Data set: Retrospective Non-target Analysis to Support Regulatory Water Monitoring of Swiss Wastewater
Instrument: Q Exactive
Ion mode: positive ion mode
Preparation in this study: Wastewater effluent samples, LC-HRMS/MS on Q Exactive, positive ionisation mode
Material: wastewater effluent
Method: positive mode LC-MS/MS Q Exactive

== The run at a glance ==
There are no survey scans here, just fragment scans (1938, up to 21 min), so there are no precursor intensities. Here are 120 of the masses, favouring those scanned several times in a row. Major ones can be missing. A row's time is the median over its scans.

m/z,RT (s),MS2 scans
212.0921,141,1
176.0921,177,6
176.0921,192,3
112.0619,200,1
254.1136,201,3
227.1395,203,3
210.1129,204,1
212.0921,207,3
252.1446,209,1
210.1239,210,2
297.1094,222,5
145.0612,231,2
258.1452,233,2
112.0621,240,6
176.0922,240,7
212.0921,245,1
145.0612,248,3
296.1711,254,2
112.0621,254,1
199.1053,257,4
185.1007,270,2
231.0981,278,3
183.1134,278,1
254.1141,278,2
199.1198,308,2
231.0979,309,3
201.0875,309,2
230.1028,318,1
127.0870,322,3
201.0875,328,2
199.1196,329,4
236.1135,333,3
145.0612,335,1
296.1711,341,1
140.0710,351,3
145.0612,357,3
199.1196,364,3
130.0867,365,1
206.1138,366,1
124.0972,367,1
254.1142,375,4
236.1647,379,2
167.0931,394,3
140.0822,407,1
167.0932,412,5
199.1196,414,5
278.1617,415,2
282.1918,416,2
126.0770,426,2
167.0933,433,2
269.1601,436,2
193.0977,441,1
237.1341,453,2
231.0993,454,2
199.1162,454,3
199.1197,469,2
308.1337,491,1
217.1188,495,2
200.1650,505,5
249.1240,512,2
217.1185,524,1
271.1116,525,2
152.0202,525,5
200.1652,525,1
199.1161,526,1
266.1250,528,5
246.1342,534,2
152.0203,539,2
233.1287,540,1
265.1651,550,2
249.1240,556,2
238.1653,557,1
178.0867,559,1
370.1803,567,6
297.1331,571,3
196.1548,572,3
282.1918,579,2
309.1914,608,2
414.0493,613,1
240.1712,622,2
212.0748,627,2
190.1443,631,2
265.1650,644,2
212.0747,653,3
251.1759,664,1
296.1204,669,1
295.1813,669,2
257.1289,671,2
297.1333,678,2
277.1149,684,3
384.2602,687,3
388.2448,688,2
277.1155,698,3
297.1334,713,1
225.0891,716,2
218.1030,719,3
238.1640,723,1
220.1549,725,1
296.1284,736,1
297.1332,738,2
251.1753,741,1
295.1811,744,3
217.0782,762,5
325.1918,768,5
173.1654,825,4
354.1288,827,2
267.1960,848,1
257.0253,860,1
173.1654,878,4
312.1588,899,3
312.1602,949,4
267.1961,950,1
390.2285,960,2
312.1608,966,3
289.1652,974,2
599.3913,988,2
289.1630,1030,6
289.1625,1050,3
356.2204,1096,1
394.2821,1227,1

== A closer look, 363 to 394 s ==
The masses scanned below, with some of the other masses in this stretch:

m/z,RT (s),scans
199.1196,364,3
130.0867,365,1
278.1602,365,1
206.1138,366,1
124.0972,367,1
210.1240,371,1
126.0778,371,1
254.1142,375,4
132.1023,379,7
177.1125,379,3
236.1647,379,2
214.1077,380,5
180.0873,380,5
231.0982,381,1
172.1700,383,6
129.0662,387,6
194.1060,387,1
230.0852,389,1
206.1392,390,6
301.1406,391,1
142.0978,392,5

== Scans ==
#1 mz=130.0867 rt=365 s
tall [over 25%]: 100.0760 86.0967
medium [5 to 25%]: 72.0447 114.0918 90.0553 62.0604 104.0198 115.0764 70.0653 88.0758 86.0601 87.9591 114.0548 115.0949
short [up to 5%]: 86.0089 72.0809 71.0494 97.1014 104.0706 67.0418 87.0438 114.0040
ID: Likely formula C6H11NO2 ([M+H]+, ion C6H12NO2+).
Peak formulas, by exact mass:
62.0604 C2H8NO+
70.0653 C4H8N+
71.0494 C4H7O+
72.0447 C3H6NO+
72.0809 C4H10N+
86.0601 C4H8NO+
86.0967 C5H12N+
88.0758 C4H10NO+
90.0553 C3H8NO2+
100.0760 C5H10NO+
114.0548 C5H8NO2+

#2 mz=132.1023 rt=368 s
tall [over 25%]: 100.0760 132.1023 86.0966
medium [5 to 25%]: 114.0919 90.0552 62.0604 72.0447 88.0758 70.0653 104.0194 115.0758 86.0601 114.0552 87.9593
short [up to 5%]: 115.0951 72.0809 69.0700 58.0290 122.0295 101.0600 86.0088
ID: Likely formula C6H13NO2 ([M+H]+, ion C6H14NO2+).
Peak formulas, by exact mass:
62.0604 C2H8NO+
70.0653 C4H8N+
72.0447 C3H6NO+
86.0601 C4H8NO+
86.0966 C5H12N+
88.0758 C4H10NO+
90.0552 C3H8NO2+
100.0760 C5H10NO+
114.0919 C6H12NO+
115.0758 C6H11O2+
132.1023 C6H14NO2+ (precursor)
Ranked candidates for C6H13NO2 [M+H]+:
Leucine, CC(C)CC(N)C(=O)O, p=0.13
NAE 4:0, CCCC(=O)NCCO, p=0.05
N-(2-hydroxyethyl)-2-methylpropanamide, CC(C)C(=O)NCCO, p=0.03
something else, p=0.79

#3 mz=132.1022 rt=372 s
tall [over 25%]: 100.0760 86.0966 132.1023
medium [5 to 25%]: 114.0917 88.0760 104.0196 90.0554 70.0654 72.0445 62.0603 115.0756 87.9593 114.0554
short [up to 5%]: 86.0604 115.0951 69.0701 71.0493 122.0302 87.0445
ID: Likely formula C6H13NO2 ([M+H]+, ion C6H14NO2+).
Peak formulas, by exact mass:
62.0603 C2H8NO+
70.0654 C4H8N+
72.0445 C3H6NO+
86.0604 C4H8NO+
86.0966 C5H12N+
88.0760 C4H10NO+
90.0554 C3H8NO2+
100.0760 C5H10NO+
114.0917 C6H12NO+
115.0756 C6H11O2+
132.1023 C6H14NO2+ (precursor)
Ranked candidates for C6H13NO2 [M+H]+:
Leucine, CC(C)CC(N)C(=O)O, p=0.13
NAE 4:0, CCCC(=O)NCCO, p=0.05
N-(2-hydroxyethyl)-2-methylpropanamide, CC(C)C(=O)NCCO, p=0.03
something else, p=0.79

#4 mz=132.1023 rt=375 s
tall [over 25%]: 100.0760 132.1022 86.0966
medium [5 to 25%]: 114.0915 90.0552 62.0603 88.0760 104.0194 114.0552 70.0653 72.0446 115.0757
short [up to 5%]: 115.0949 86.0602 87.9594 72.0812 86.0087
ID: Likely formula C6H13NO2 ([M+H]+, ion C6H14NO2+).
Peak formulas, by exact mass:
62.0603 C2H8NO+
70.0653 C4H8N+
72.0446 C3H6NO+
86.0602 C4H8NO+
86.0966 C5H12N+
88.0760 C4H10NO+
90.0552 C3H8NO2+
100.0760 C5H10NO+
114.0915 C6H12NO+
115.0757 C6H11O2+
132.1022 C6H14NO2+ (precursor)
Ranked candidates for C6H13NO2 [M+H]+:
Leucine, CC(C)CC(N)C(=O)O, p=0.13
NAE 4:0, CCCC(=O)NCCO, p=0.05
N-(2-hydroxyethyl)-2-methylpropanamide, CC(C)C(=O)NCCO, p=0.03
something else, p=0.79

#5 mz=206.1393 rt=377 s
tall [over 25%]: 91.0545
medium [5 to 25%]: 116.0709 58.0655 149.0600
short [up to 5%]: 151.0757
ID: Ion formula probably C9H20NO4+.
Peak formulas, by exact mass:
58.0655 C3H8N+
91.0545 C7H7+
116.0709 C5H10NO2+

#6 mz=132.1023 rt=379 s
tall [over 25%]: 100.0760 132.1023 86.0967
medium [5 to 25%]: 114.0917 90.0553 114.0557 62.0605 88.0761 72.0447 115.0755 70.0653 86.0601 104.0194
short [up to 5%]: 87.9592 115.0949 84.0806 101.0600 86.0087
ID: Likely formula C6H13NO2 ([M+H]+, ion C6H14NO2+).
Peak formulas, by exact mass:
62.0605 C2H8NO+
70.0653 C4H8N+
72.0447 C3H6NO+
86.0601 C4H8NO+
86.0967 C5H12N+
88.0761 C4H10NO+
90.0553 C3H8NO2+
100.0760 C5H10NO+
114.0917 C6H12NO+
115.0755 C6H11O2+
132.1023 C6H14NO2+ (precursor)
Ranked candidates for C6H13NO2 [M+H]+:
Leucine, CC(C)CC(N)C(=O)O, p=0.13
NAE 4:0, CCCC(=O)NCCO, p=0.05
N-(2-hydroxyethyl)-2-methylpropanamide, CC(C)C(=O)NCCO, p=0.03
something else, p=0.79

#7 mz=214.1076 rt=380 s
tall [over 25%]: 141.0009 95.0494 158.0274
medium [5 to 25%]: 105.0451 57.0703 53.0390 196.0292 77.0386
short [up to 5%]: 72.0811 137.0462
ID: Fragments with one fitting formula: 105.0451 C6H5N2+, 95.0494 C6H7O+, 77.0386 C6H5+, 57.0703 C4H9+, 53.0390 C4H5+. No confident formula. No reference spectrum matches.

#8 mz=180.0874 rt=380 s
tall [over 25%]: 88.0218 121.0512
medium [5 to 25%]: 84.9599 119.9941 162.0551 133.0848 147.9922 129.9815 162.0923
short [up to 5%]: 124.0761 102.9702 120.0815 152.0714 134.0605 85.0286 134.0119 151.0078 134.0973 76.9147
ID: Ion formula probably C6H14NO5+. Some main peaks are unassigned, so the spectrum may be mixed.

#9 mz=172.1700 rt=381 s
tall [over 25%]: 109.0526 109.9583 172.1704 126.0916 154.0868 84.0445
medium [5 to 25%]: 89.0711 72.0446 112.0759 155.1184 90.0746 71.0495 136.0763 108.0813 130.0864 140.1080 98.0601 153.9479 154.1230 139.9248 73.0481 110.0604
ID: Ion formula probably C10H22NO+. Some main peaks are unassigned, so the spectrum may be mixed.

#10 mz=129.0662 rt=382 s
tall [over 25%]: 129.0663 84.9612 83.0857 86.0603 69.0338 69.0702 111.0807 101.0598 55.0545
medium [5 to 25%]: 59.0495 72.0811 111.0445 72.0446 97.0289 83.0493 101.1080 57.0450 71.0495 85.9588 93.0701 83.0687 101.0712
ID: Ion formula C5H9N2O2+; adduct and structure open.

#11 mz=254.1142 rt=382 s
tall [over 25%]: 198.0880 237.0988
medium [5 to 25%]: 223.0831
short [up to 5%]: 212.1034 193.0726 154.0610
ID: Ion formula C11H16N3O4+; adduct and structure open. This scan alone may not settle the call.
Peak formulas, by exact mass:
198.0880 C8H12N3O3+
212.1034 C9H14N3O3+

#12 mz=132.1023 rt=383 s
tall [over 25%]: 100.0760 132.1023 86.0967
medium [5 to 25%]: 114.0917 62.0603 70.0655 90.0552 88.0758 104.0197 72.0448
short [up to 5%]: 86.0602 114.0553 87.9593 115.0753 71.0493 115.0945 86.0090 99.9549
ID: Likely formula C6H13NO2 ([M+H]+, ion C6H14NO2+).
Peak formulas, by exact mass:
62.0603 C2H8NO+
70.0655 C4H8N+
72.0448 C3H6NO+
86.0602 C4H8NO+
86.0967 C5H12N+
88.0758 C4H10NO+
90.0552 C3H8NO2+
100.0760 C5H10NO+
114.0917 C6H12NO+
115.0753 C6H11O2+
132.1023 C6H14NO2+ (precursor)
Ranked candidates for C6H13NO2 [M+H]+:
Leucine, CC(C)CC(N)C(=O)O, p=0.13
NAE 4:0, CCCC(=O)NCCO, p=0.05
N-(2-hydroxyethyl)-2-methylpropanamide, CC(C)C(=O)NCCO, p=0.03
something else, p=0.79

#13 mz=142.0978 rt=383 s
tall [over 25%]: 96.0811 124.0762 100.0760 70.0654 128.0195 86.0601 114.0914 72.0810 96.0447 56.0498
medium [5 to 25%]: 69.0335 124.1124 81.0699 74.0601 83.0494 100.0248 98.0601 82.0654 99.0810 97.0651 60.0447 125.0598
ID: Likely formula C6H11N3O ([M+H]+, ion C6H12N3O+).

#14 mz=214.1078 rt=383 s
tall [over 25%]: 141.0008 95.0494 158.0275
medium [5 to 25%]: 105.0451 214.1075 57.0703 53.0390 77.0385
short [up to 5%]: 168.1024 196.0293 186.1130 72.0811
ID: Ion formula probably C10H16NO4+. This spectrum alone may not be enough to confirm it. Some main peaks are unassigned, so the spectrum may be mixed.

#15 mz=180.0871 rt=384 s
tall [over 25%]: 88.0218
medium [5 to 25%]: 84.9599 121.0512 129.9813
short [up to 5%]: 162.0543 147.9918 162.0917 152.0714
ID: Ion formula probably C6H14NO5+. Some main peaks are unassigned, so the spectrum may be mixed.

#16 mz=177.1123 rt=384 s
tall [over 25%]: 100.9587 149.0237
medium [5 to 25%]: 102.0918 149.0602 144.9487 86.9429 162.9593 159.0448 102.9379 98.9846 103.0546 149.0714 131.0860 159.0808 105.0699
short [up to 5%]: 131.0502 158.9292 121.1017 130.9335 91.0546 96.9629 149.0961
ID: Fragments with one fitting formula: 102.0918 C5H12NO+. No confident formula. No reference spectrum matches.

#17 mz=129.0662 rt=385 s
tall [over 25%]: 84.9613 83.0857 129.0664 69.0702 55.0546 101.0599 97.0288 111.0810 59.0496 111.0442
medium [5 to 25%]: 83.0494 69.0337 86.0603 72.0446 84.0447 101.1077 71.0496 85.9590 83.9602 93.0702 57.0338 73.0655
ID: Ion formula C5H9N2O2+; adduct and structure open.

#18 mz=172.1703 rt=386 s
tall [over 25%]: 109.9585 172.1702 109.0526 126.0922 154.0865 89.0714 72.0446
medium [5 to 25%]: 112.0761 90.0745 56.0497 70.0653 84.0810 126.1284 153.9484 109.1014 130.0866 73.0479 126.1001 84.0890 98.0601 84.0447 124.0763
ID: Ion formula probably C10H22NO+.

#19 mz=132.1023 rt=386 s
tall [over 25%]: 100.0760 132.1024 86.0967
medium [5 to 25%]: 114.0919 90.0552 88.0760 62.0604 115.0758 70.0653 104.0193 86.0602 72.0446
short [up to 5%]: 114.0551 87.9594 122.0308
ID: Likely formula C6H13NO2 ([M+H]+, ion C6H14NO2+).
Peak formulas, by exact mass:
62.0604 C2H8NO+
70.0653 C4H8N+
72.0446 C3H6NO+
86.0602 C4H8NO+
86.0967 C5H12N+
88.0760 C4H10NO+
90.0552 C3H8NO2+
100.0760 C5H10NO+
114.0919 C6H12NO+
115.0758 C6H11O2+
132.1024 C6H14NO2+ (precursor)
Ranked candidates for C6H13NO2 [M+H]+:
Leucine, CC(C)CC(N)C(=O)O, p=0.13
NAE 4:0, CCCC(=O)NCCO, p=0.05
N-(2-hydroxyethyl)-2-methylpropanamide, CC(C)C(=O)NCCO, p=0.03
something else, p=0.79

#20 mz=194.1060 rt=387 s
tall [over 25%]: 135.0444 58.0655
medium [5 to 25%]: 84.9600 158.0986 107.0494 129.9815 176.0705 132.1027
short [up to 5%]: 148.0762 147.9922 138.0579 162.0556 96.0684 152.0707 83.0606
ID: Fragments with one fitting formula: 58.0655 C3H8N+. No confident formula. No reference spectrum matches.

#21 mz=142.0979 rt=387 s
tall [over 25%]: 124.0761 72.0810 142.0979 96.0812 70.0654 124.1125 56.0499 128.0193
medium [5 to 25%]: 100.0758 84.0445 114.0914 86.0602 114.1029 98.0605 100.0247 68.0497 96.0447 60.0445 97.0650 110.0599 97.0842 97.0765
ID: Likely formula C6H11N3O ([M+H]+, ion C6H12N3O+).
Peak formulas, by exact mass:
56.0499 C3H6N+
60.0445 C2H6NO+
68.0497 C4H6N+
70.0654 C4H8N+
72.0810 C4H10N+
84.0445 C4H6NO+
86.0602 C4H8NO+
96.0447 C5H6NO+
97.0765 C5H9N2+
98.0605 C5H8NO+
100.0758 C5H10NO+
114.1029 C5H12N3+
142.0979 C6H12N3O+ (precursor)

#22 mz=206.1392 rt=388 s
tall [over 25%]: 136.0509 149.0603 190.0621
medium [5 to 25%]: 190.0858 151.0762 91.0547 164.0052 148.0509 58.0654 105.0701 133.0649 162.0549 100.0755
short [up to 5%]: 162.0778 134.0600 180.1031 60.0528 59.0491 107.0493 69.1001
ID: Ion formula probably C9H20NO4+. This spectrum alone may not be enough to confirm it. Some main peaks are unassigned, so the spectrum may be mixed.

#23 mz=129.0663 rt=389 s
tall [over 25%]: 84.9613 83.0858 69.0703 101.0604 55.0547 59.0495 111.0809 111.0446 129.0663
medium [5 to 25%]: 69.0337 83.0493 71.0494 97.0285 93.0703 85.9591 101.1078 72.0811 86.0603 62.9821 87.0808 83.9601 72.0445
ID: Ion formula C5H9N2O2+; adduct and structure open.

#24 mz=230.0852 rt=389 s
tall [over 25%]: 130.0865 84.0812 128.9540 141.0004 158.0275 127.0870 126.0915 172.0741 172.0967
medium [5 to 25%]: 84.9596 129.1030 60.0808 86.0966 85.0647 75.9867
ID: Fragments with one fitting formula: 130.0865 C6H12NO2+, 126.0915 C7H12NO+, 86.0966 C5H12N+, 85.0647 C5H9O+, 84.0812 C5H10N+, 60.0808 C3H10N+. Often a marker: 86.0966 (leucine or isoleucine immonium), 84.0812 (lysine or pipecolate immonium); isomers are possible. No confident formula. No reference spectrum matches.

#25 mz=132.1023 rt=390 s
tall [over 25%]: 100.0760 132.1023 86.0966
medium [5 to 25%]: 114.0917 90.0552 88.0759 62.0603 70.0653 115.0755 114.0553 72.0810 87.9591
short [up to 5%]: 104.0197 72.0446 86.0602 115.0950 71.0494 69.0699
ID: Likely formula C6H13NO2 ([M+H]+, ion C6H14NO2+).
Peak formulas, by exact mass:
62.0603 C2H8NO+
70.0653 C4H8N+
72.0446 C3H6NO+
72.0810 C4H10N+
86.0966 C5H12N+
88.0759 C4H10NO+
90.0552 C3H8NO2+
100.0760 C5H10NO+
114.0917 C6H12NO+
115.0755 C6H11O2+
132.1023 C6H14NO2+ (precursor)
Ranked candidates for C6H13NO2 [M+H]+:
Leucine, CC(C)CC(N)C(=O)O, p=0.13
NAE 4:0, CCCC(=O)NCCO, p=0.05
N-(2-hydroxyethyl)-2-methylpropanamide, CC(C)C(=O)NCCO, p=0.03
something else, p=0.79

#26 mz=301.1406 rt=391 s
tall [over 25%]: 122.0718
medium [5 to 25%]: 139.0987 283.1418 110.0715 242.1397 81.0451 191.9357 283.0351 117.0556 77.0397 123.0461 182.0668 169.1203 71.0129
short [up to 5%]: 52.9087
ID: Fragments with one fitting formula: 139.0987 C6H11N4+, 122.0718 C6H8N3+, 110.0715 C5H8N3+, 81.0451 C4H5N2+, 71.0129 C3H3O2+. No confident formula. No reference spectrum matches.

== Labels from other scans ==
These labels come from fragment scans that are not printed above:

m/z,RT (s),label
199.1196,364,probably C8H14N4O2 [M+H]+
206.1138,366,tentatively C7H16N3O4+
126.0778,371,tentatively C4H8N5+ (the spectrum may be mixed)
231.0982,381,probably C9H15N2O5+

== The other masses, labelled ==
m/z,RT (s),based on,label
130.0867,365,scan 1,probably C6H11NO2 [M+H]+
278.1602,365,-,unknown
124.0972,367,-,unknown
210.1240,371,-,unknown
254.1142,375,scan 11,probably C11H16N3O4+
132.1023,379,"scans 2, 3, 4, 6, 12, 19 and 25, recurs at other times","probably C6H13NO2 [M+H]+ (perhaps background, or a peak's tail)"
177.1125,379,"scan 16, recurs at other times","unknown (perhaps background, or a peak's tail)"
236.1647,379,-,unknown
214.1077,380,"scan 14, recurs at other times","tentatively C10H16NO4+ (the spectrum may be mixed) (perhaps background, or a peak's tail)"
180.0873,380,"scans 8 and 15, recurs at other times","tentatively C6H14NO5+ (the spectrum may be mixed) (perhaps background, or a peak's tail)"
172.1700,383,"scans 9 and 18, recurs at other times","tentatively C10H22NO+ (the spectrum may be mixed) (perhaps background, or a peak's tail)"
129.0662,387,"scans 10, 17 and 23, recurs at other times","probably C5H9N2O2+ (perhaps background, or a peak's tail)"
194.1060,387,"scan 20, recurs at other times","unknown (perhaps background, or a peak's tail)"
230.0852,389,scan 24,unknown
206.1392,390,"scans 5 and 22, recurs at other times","tentatively C9H20NO4+ (perhaps background, or a peak's tail)"
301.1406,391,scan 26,unknown
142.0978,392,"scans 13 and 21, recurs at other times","probably C6H11N3O [M+H]+ (perhaps background, or a peak's tail)"